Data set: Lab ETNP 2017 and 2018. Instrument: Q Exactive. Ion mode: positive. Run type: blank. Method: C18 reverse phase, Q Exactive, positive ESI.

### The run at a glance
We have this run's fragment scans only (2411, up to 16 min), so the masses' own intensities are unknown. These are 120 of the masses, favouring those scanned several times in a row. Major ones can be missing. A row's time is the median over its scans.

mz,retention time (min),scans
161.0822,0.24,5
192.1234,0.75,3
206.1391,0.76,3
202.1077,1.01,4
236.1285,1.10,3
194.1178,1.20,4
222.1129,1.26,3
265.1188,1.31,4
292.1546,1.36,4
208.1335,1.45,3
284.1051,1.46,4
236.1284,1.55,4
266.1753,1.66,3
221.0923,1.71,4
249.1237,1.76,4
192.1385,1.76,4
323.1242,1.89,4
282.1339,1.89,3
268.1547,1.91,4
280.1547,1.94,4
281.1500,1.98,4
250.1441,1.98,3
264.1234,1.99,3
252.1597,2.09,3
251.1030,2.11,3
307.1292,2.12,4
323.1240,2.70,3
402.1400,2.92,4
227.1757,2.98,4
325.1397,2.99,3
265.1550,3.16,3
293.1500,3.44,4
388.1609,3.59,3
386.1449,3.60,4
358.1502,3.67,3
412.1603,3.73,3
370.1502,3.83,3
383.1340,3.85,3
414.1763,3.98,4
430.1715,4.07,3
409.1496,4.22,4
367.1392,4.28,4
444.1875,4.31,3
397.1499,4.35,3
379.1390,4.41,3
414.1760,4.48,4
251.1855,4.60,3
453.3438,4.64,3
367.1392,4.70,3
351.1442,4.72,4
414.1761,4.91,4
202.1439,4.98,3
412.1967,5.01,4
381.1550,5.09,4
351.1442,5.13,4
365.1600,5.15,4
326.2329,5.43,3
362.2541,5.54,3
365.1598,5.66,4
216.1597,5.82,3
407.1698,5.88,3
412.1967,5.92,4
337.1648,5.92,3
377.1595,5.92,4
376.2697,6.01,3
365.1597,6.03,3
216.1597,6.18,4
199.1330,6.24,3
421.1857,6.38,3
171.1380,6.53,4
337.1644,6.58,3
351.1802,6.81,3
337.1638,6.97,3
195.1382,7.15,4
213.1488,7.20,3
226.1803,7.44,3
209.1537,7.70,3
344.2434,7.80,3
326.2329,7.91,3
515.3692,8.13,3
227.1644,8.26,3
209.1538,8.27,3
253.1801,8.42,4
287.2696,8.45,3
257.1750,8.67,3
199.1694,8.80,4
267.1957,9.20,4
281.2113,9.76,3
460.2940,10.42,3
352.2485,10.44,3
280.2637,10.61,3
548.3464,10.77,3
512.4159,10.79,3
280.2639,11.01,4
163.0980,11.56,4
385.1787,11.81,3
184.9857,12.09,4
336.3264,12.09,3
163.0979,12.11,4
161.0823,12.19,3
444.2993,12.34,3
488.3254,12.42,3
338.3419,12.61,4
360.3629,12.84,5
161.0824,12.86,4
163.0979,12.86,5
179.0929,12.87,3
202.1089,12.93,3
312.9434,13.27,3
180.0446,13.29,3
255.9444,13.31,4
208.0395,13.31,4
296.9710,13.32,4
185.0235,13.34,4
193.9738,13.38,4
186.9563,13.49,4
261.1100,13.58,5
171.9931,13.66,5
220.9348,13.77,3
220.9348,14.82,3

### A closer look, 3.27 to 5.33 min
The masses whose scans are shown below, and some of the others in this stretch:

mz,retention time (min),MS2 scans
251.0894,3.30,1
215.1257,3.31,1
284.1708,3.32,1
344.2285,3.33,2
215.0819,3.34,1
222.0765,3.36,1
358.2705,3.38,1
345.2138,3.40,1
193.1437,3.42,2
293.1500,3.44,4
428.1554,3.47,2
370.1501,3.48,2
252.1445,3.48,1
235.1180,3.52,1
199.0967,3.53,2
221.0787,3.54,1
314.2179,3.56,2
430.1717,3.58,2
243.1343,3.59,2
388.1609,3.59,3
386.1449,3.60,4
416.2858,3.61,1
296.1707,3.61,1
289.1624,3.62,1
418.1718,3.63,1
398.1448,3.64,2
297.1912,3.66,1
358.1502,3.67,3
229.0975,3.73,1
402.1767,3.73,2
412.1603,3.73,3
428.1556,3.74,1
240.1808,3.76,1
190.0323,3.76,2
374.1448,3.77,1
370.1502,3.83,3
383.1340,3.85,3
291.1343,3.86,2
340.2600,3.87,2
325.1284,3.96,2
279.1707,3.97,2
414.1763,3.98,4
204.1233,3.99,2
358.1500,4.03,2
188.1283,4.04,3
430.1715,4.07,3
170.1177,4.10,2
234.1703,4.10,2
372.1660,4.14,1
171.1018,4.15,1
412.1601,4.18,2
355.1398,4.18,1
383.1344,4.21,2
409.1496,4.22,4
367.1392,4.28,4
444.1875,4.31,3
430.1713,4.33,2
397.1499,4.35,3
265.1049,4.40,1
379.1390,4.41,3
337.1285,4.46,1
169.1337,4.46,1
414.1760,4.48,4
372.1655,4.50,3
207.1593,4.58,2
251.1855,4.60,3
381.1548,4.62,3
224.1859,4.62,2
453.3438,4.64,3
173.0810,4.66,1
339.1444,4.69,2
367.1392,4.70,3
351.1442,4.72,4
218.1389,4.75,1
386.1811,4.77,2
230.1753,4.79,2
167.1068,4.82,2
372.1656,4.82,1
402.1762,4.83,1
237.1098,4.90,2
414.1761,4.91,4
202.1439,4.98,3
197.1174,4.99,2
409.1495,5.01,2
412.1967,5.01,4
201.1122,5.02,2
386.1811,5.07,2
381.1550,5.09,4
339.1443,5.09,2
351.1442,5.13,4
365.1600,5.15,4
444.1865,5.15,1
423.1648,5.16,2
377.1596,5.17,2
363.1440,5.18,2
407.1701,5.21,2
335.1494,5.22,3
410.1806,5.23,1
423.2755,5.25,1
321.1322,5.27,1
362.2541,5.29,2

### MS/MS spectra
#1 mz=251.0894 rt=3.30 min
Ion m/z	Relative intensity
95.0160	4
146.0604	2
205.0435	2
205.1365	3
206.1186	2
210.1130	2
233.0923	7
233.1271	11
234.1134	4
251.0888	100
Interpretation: Tentative composition C11H16NaO5+. Another ion of the same compound would help confirm this.

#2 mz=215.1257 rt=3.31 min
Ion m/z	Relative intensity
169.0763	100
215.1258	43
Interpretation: The ion is C9H20NaO4+. Another ion of the same compound would help confirm this.

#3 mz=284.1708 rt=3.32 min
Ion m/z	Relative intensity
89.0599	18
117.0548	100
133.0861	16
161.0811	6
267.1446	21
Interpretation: Neutral losses: NH3 to 267.1446. [M+NH4]+ of C11H22O7; best candidate, uncertain: COC(=O)COCCOCCOCCOCCO. (p = 0.69). Likely class: Carboxylic acids and derivatives.
Chance of each structure for C11H22O7 [M+NH4]+:
  COC(=O)COCCOCCOCCOCCO (0.69)
  other (0.31)

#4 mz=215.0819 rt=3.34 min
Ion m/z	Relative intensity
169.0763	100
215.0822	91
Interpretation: Likely formula C12H10N2O2 ([M+H]+, ion C12H11N2O2+). (p = 0.89).
Chance of each structure for C12H10N2O2 [M+H]+:
  4,9-dihydro-3H-pyrido[3,4-b]indole-3-carboxylic acid, O=C(O)C1Cc2c([nH]c3ccccc23)C=N1 (0.27)
  2,3-dihydro-1H-perimidine-2-carboxylic acid, O=C(O)C1Nc2cccc3cccc(c23)N1 (0.04)
  other (0.69)

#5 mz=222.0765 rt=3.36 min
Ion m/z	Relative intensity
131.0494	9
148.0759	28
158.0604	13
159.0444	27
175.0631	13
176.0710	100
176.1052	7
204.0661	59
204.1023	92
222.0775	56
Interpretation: The ion is C11H12NO4+. (p = 1.00)

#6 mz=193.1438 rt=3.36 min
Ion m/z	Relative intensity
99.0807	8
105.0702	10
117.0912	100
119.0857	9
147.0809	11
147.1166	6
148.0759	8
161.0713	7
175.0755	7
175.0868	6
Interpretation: Assigned ions: 117.0912 C6H13O2+, 105.0702 C8H9+, 99.0807 C6H11O+. Likely formula C9H20O4 ([M+H]+, ion C9H21O4+). (p = 0.96) Likely class: Organooxygen compounds.

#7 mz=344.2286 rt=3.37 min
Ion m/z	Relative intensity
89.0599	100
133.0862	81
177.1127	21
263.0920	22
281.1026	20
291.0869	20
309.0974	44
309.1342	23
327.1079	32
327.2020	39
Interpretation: Neutral losses: NH3 to 327.2020. Fragment formulas: 327.2020 C14H31O8+, 177.1127 C8H17O4+, 133.0862 C6H13O3+, 89.0599 C4H9O2+. Likely heptaethylene glycol, OCCOCCOCCOCCOCCOCCOCCO or a close isomer (C14H30O8, [M+NH4]+). (p = 0.90).
Chance of each structure for C14H30O8 [M+NH4]+:
  heptaethylene glycol, OCCOCCOCCOCCOCCOCCOCCO (0.15)
  other (0.85)

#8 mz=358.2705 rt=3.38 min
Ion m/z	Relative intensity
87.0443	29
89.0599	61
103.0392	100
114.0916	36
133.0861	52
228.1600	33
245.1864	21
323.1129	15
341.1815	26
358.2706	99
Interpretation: [M+H]+ of C18H35N3O4; a weak lead is 6-[6-(6-aminohexanoylamino)hexanoylamino]hexanoic acid, NCCCCCC(=O)NCCCCCC(=O)NCCCCCC(=O)O or something close to it. (p = 0.51).
Chance of each structure for C18H35N3O4 [M+H]+:
  6-[6-(6-aminohexanoylamino)hexanoylamino]hexanoic acid, NCCCCCC(=O)NCCCCCC(=O)NCCCCCC(=O)O (0.32)
  other (0.68)

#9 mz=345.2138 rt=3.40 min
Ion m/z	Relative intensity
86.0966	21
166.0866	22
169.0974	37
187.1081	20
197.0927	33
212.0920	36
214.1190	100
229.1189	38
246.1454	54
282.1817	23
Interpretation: [M+H]+ of C15H28N4O5; a weak lead is Ile-Asn-Val, CCC(C)C(N)C(=O)NC(CC(N)=O)C(=O)NC(C(=O)O)C(C)C or something close to it. (p = 0.51) Likely class: Polypeptides.

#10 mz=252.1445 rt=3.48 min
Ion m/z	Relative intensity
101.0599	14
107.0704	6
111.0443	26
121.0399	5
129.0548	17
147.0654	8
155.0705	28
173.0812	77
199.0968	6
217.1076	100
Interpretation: Neutral losses: H2O + NH3 to 217.1076. [M+NH4]+ of C10H18O6; best candidate, uncertain: 6-[2-(2-hydroxyethoxy)ethoxy]-6-oxohexanoic acid, O=C(O)CCCCC(=O)OCCOCCO. (p = 0.64).
Chance of each structure for C10H18O6 [M+NH4]+:
  6-[2-(2-hydroxyethoxy)ethoxy]-6-oxohexanoic acid, O=C(O)CCCCC(=O)OCCOCCO (0.64)
  bis(2-hydroxyethyl) hexanedioate, O=C(CCCCC(=O)OCCO)OCCO (0.15)
  other (0.21)

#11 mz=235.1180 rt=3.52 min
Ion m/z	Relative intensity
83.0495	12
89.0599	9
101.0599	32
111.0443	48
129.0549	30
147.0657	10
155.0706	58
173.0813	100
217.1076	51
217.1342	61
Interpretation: Elutes with scan 10, and together they fit one molecule, C10H18O6, as [M+NH4]+ there and [M+H]+ here. Neutral losses: H2O to 217.1076. Fragment formulas: 217.1076 C10H17O5+, 173.0813 C8H13O4+, 155.0706 C8H11O3+, 111.0443 C6H7O2+. [M+H]+ of C10H18O6; best candidate, uncertain: 6-[2-(2-hydroxyethoxy)ethoxy]-6-oxohexanoic acid, O=C(O)CCCCC(=O)OCCOCCO. (p = 0.51).
Chance of each structure for C10H18O6 [M+H]+:
  6-[2-(2-hydroxyethoxy)ethoxy]-6-oxohexanoic acid, O=C(O)CCCCC(=O)OCCOCCO (0.51)
  bis(2-hydroxyethyl) hexanedioate, O=C(CCCCC(=O)OCCO)OCCO (0.18)
  other (0.31)

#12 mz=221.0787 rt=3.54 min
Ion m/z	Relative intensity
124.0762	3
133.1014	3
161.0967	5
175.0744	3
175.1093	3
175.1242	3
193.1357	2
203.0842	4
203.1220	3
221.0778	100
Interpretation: Neutral losses: CH2O2 to 175.0744. The ion is C10H14NaO4+. Another ion of the same compound would help confirm this.

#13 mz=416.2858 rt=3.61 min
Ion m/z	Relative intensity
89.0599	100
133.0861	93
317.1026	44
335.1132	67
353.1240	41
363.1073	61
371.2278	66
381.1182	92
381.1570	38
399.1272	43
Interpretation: Neutral losses: C2H7N to 371.2278. The ion is C18H42NO9+. A better scan would help confirm this. Some main peaks are unassigned, so the spectrum may be mixed.

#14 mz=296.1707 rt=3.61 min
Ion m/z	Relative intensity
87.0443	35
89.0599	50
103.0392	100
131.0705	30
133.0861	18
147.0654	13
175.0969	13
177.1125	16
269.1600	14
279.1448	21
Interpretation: Neutral losses: NH3 to 279.1448, HCN to 269.1600. [M+NH4]+ of C12H22O7; best candidate, uncertain: 1,4,7,10,13,16-hexaoxacyclooctadecan-2-one, O=C1COCCOCCOCCOCCOCCO1. (p = 0.66).
Chance of each structure for C12H22O7 [M+NH4]+:
  1,4,7,10,13,16-hexaoxacyclooctadecan-2-one, O=C1COCCOCCOCCOCCOCCO1 (0.66)
  other (0.34)

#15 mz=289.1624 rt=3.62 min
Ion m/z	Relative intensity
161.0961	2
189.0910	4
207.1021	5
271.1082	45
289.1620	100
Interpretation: The ion is C12H26NaO6+. Another ion of the same compound would help confirm this.

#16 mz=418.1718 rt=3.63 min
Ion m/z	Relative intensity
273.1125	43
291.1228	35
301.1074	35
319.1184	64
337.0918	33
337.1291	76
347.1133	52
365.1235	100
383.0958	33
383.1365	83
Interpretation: Likely formula C18H24O10 ([M+NH4]+, ion C18H28NO10+). (p = 0.90)

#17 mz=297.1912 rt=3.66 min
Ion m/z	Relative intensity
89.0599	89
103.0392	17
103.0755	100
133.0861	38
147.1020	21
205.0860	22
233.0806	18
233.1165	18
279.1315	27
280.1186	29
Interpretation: Small ions: 147.1020 C7H15O3+, 133.0861 C6H13O3+, 103.0755 C5H11O2+, 89.0599 C4H9O2+. Commonly read as 133.0861 (polyethylene glycol unit), 89.0599 (polyethylene glycol unit), though other structures fit. Formula candidates: C13H29O7+ 0.18. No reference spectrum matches.

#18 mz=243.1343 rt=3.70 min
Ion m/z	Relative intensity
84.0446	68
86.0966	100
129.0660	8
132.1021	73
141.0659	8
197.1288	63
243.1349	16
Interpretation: Peaks explained: 197.1288 C10H17N2O2+, 141.0659 C6H9N2O2+, 132.1021 C6H14NO2+, 129.0660 C5H9N2O2+, 86.0966 C5H12N+, 84.0446 C4H6NO+. Likely formula C11H18N2O4 ([M+H]+, ion C11H19N2O4+). (p = 0.83). Likely class: Carboxylic acids and derivatives.
Chance of each structure for C11H18N2O4 [M+H]+:
  3-(5-butan-2-yl-3,6-dioxopiperazin-2-yl)propanoic acid, CCC(C)C1NC(=O)C(CCC(=O)O)NC1=O (0.07)
  PyroglutamylIsoleucine, CCC(C)C(NC(=O)C1CCC(=O)N1)C(=O)O (0.06)
  Pyroglutamylleucine, CC(C)CC(NC(=O)C1CCC(=O)N1)C(=O)O (0.05)
  other (0.82)

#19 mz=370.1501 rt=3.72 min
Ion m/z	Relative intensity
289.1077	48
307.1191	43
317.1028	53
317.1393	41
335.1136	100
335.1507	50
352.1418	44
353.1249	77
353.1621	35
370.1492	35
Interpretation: Neutral losses: H2O + NH3 to 335.1136. Assigned product ions: 335.1136 C17H19O7+, 317.1028 C17H17O6+. Likely formula C17H20O8 ([M+NH4]+, ion C17H24NO8+).

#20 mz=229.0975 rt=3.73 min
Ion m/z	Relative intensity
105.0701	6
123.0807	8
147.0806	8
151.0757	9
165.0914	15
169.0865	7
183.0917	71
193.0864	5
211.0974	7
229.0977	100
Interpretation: Likely formula C13H12N2O2 ([M+H]+, ion C13H13N2O2+). (p = 0.77)

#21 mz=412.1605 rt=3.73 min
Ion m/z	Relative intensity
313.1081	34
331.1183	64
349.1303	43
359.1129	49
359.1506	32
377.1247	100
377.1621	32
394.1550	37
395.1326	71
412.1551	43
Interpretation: Neutral losses: H2O + NH3 to 377.1247. Likely formula C19H22O9 ([M+NH4]+, ion C19H26NO9+). (p = 0.89)

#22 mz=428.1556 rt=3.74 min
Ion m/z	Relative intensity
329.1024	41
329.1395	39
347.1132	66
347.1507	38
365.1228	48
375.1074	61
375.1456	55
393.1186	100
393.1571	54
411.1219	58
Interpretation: Neutral losses: H2O + NH3 to 393.1186. Likely formula C19H22O10 ([M+NH4]+, ion C19H26NO10+). (p = 0.88)

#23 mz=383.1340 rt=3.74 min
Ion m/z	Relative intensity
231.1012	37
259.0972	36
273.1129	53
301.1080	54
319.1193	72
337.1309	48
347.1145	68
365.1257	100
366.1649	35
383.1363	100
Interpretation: Peaks explained: 301.1080 C17H17O5+, 273.1129 C16H17O4+, 259.0972 C15H15O4+, 231.1012 C14H15O3+. Likely formula C18H22O9 ([M+H]+, ion C18H23O9+). (p = 0.88)

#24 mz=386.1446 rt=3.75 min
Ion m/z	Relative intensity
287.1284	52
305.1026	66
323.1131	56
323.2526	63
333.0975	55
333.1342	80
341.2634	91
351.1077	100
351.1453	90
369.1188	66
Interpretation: Neutral losses: NH3 to 369.1188, H2O + NH3 to 351.1077. Likely formula C17H20O9 ([M+NH4]+, ion C17H24NO9+). (p = 0.87)

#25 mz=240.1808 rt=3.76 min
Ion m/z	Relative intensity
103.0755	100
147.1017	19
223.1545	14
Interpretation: Neutral losses: NH3 to 223.1545. Fragments: 223.1545 C10H23O5+, 147.1017 C7H15O3+, 103.0755 C5H11O2+. [M+NH4]+ of C10H22O5, probably Tetraglyme, COCCOCCOCCOCCOC. (p = 0.87). Likely class: Organooxygen compounds.
Chance of each structure for C10H22O5 [M+NH4]+:
  Tetraglyme, COCCOCCOCCOCCOC (0.87)
  other (0.13)

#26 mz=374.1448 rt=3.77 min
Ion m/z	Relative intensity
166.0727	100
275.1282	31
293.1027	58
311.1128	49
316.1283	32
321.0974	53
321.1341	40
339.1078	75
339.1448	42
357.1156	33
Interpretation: Neutral losses: H2O + NH3 to 339.1078. Fragments: 339.1078 C16H19O8+, 293.1027 C15H17O6+. Likely formula C16H20O9 ([M+NH4]+, ion C16H24NO9+). (p = 0.96)

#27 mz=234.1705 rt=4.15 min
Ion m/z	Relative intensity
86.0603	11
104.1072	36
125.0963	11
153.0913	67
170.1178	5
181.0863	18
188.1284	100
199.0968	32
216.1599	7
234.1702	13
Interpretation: Neutral losses: C2H6O to 188.1284. [M+H]+ of C11H23NO4; a weak lead is N-(3-ethoxypropyl)-2,4-dihydroxy-3,3-dimethylbutanamide, CCOCCCNC(=O)C(O)C(C)(C)CO or something close to it. (p = 0.52). Likely class: Organooxygen compounds.
Chance of each structure for C11H23NO4 [M+H]+:
  N-(3-ethoxypropyl)-2,4-dihydroxy-3,3-dimethylbutanamide, CCOCCCNC(=O)C(O)C(C)(C)CO (0.26)
  other (0.74)

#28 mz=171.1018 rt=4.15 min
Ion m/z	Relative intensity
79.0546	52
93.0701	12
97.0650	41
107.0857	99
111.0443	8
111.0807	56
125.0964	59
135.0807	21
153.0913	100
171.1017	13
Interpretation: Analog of 3-phenyllactic acid (O=C(O)C(O)Cc1ccccc1); mass difference +4.0313, +H4. That gives C9H14O3 ([M+H]+). Likely change: four more hydrogens. The link is tentative.

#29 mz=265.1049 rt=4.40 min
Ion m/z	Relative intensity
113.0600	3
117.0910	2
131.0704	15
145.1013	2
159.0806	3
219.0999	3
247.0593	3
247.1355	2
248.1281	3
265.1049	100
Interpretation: The ion is C12H18NaO5+. Another ion of the same compound would help confirm this. (p = 0.97)

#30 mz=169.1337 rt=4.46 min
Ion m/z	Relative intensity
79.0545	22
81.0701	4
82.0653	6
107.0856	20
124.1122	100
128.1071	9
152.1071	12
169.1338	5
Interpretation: The ion is C9H17N2O+. (p = 1.00)

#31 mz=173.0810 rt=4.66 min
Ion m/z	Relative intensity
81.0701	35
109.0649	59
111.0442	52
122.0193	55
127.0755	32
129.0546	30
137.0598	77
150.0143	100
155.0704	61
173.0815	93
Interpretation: Neutral losses: H2O to 155.0704, 2 H2O to 137.0598, CH2O2 to 127.0755, CH2O2 + H2O to 109.0649. Fragment formulas: 155.0704 C8H11O3+, 137.0598 C8H9O2+, 111.0442 C6H7O2+, 109.0649 C7H9O+. The ion is C8H13O4+. Possibly formed in the source. (p = 0.99)

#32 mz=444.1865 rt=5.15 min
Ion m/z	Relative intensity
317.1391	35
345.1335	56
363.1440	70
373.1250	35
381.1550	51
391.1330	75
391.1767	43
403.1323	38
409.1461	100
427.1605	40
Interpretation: Neutral losses: NH3 to 427.1605. Likely formula C20H26O10 ([M+NH4]+, ion C20H30NO10+). A better scan would help confirm this. (p = 0.93)

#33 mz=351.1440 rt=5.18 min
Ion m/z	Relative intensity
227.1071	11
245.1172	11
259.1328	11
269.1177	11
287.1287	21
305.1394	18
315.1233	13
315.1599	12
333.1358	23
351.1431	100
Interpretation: Neutral losses: 2 H2O to 315.1233, CH2O2 to 305.1394, CH2O2 + H2O to 287.1287. Likely formula C18H22O7 ([M+H]+, ion C18H23O7+). (p = 0.92)

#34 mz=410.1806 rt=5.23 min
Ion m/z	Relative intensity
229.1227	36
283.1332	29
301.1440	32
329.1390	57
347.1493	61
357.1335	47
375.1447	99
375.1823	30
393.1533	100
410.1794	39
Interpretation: Neutral losses: NH3 to 393.1533, H2O + NH3 to 375.1447. Likely formula C20H24O8 ([M+NH4]+, ion C20H28NO8+). (p = 0.95)

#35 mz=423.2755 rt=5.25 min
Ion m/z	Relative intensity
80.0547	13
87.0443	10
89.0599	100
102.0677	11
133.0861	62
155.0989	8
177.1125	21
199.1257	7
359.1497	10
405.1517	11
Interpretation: Small ions: 133.0861 C6H13O3+, 89.0599 C4H9O2+, 87.0443 C4H7O2+. Commonly read as 133.0861 (polyethylene glycol unit), 89.0599 (polyethylene glycol unit), though other structures fit. No confident formula. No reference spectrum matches.

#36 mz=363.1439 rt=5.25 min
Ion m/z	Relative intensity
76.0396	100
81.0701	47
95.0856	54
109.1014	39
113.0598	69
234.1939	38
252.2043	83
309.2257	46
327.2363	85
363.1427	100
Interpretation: Tentative composition C19H23O7+.

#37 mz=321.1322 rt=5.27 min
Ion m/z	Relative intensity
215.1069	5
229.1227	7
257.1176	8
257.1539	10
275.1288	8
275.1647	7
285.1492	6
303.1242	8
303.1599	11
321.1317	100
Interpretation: No confident formula. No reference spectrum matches.

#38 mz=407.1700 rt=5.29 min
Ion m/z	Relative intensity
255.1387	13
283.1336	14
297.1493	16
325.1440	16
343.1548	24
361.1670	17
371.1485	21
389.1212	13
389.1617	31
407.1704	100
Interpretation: Neutral losses: 2 H2O to 371.1485, CH2O2 + H2O to 343.1548. Likely formula C21H26O8 ([M+H]+, ion C21H27O8+). (p = 0.85)

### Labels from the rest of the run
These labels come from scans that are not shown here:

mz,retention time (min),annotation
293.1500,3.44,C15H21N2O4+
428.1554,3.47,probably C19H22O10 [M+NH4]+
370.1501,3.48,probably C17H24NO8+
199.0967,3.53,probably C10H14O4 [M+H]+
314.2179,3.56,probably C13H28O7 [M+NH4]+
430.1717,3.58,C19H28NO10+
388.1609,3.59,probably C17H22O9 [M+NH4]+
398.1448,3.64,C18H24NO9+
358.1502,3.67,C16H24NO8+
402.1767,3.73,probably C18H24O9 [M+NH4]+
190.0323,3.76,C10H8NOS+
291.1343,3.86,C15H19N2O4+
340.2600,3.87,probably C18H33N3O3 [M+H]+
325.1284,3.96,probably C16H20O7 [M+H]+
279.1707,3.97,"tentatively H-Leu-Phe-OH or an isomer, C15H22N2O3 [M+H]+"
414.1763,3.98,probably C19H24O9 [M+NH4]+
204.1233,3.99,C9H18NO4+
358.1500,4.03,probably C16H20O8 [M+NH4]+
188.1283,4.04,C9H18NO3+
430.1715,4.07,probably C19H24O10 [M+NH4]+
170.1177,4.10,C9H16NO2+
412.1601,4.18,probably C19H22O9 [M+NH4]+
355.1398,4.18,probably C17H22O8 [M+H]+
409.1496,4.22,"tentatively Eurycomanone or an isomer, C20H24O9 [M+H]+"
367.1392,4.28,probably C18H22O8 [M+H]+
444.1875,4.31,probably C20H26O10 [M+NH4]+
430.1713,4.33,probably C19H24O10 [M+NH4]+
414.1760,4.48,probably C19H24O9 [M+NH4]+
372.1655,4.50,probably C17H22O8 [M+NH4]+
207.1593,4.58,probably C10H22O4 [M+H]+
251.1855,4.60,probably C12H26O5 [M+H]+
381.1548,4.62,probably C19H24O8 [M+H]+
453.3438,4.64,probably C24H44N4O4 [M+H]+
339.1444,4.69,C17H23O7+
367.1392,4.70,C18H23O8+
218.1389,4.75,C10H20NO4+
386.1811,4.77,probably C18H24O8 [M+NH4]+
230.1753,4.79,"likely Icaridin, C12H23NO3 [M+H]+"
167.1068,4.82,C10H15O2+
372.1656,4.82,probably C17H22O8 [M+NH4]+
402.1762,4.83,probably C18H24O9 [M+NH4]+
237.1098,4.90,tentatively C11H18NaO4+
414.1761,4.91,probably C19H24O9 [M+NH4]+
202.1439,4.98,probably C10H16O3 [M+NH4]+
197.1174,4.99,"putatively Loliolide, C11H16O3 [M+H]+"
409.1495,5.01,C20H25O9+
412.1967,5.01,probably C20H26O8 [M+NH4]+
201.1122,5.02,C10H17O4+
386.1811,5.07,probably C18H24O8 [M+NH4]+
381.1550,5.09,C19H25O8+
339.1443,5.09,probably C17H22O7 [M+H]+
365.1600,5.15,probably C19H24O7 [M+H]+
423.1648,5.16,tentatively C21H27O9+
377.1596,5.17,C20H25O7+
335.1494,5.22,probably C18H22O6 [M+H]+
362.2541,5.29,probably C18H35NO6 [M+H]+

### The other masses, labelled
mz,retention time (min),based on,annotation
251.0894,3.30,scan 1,tentatively C11H16NaO5+
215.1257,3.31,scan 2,probably C9H20NaO4+
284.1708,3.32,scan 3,"tentatively COC(=O)COCCOCCOCCOCCO, C11H22O7 [M+NH4]+, usually a lab contaminant"
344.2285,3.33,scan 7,"likely heptaethylene glycol or an isomer, C14H30O8 [M+NH4]+, usually a lab contaminant"
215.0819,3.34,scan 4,probably C12H10N2O2 [M+H]+
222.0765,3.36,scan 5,C11H12NO4+
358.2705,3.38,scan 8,"tentatively 6-[6-(6-aminohexanoylamino)hexanoylamino]hexanoic acid or an isomer, C18H35N3O4 [M+H]+, usually a lab contaminant"
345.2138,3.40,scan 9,"tentatively Ile-Asn-Val or an isomer, C15H28N4O5 [M+H]+"
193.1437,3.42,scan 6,probably C9H20O4 [M+H]+
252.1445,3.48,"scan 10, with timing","probably [M+NH4]+ of the molecule that gives 235.1180 (C10H18O6), usually a lab contaminant"
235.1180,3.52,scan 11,"tentatively 6-[2-(2-hydroxyethoxy)ethoxy]-6-oxohexanoic acid, C10H18O6 [M+H]+, usually a lab contaminant"
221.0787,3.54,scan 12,probably C10H14NaO4+
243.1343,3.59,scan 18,probably C11H18N2O4 [M+H]+
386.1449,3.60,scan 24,probably C17H20O9 [M+NH4]+
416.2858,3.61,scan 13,probably C18H42NO9+ (the spectrum may be mixed)
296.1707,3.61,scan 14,"tentatively 1,4,7,10,13,16-hexaoxacyclooctadecan-2-one, C12H22O7 [M+NH4]+, usually a lab contaminant"
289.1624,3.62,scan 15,probably C12H26NaO6+
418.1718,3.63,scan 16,probably C18H24O10 [M+NH4]+
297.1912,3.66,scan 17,unlabelled
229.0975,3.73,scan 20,probably C13H12N2O2 [M+H]+
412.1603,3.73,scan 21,probably C19H22O9 [M+NH4]+
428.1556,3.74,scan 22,probably C19H22O10 [M+NH4]+
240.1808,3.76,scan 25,"likely Tetraglyme, C10H22O5 [M+NH4]+, usually a lab contaminant"
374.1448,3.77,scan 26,probably C16H20O9 [M+NH4]+
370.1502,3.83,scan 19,probably C17H20O8 [M+NH4]+
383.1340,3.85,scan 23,probably C18H22O9 [M+H]+
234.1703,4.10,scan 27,"tentatively N-(3-ethoxypropyl)-2,4-dihydroxy-3,3-dimethylbutanamide or an isomer, C11H23NO4 [M+H]+"
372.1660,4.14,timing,probably [M+NH4]+ of the molecule that gives 355.1398 (C17H22O8)
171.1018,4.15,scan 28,probably C9H14O3 [M+H]+
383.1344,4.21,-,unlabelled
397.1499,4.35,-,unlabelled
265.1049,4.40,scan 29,probably C12H18NaO5+
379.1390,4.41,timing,probably [M+H-H2O]+ of the molecule that gives 414.1760 (C19H24O9)
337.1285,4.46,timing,probably [M+H-H2O]+ of the molecule that gives 372.1655 (C17H22O8)
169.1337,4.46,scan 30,C9H17N2O+
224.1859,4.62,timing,probably [M+NH4]+ of the molecule that gives 207.1593 (C10H22O4)
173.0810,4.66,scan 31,C8H13O4+
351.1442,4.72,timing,probably [M+H-H2O]+ of the molecule that gives 386.1811 (C18H24O8)
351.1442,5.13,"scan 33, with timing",probably [M+H-H2O]+ of the molecule that gives 386.1811 (C18H24O8)
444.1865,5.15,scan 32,probably C20H26O10 [M+NH4]+
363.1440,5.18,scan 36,tentatively C19H23O7+
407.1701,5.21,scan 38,probably C21H26O8 [M+H]+
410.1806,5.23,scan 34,probably C20H24O8 [M+NH4]+
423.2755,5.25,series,"likely a PEG-type polymer or detergent, in a series 44.026 Da apart in neutral mass"
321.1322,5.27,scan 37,unlabelled

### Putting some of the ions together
- At 3.52 min, 2 masses probably come from one molecule, tentatively 6-[2-(2-hydroxyethoxy)ethoxy]-6-oxohexanoic acid (C10H18O6), usually a lab contaminant: 235.1180 [M+H]+ and 252.1445 [M+NH4]+.
- At 4.18 min, 2 masses probably come from one molecule, C17H22O8: 355.1398 [M+H]+ and 372.1660 [M+NH4]+.
- At 4.48 min, 2 masses probably come from one molecule, C19H24O9: 414.1760 [M+NH4]+ and 379.1390 [M+H-H2O]+.
- At 4.50 min, 2 masses probably come from one molecule, C17H22O8: 372.1655 [M+NH4]+ and 337.1285 [M+H-H2O]+.
- At 4.58 min, 2 masses probably come from one molecule, C10H22O4: 207.1593 [M+H]+ and 224.1859 [M+NH4]+.
- At 4.77 min, 2 masses probably come from one molecule, C18H24O8: 386.1811 [M+NH4]+ and 351.1442 [M+H-H2O]+.
- At 5.07 min, 2 masses probably come from one molecule, C18H24O8: 386.1811 [M+NH4]+ and 351.1442 [M+H-H2O]+.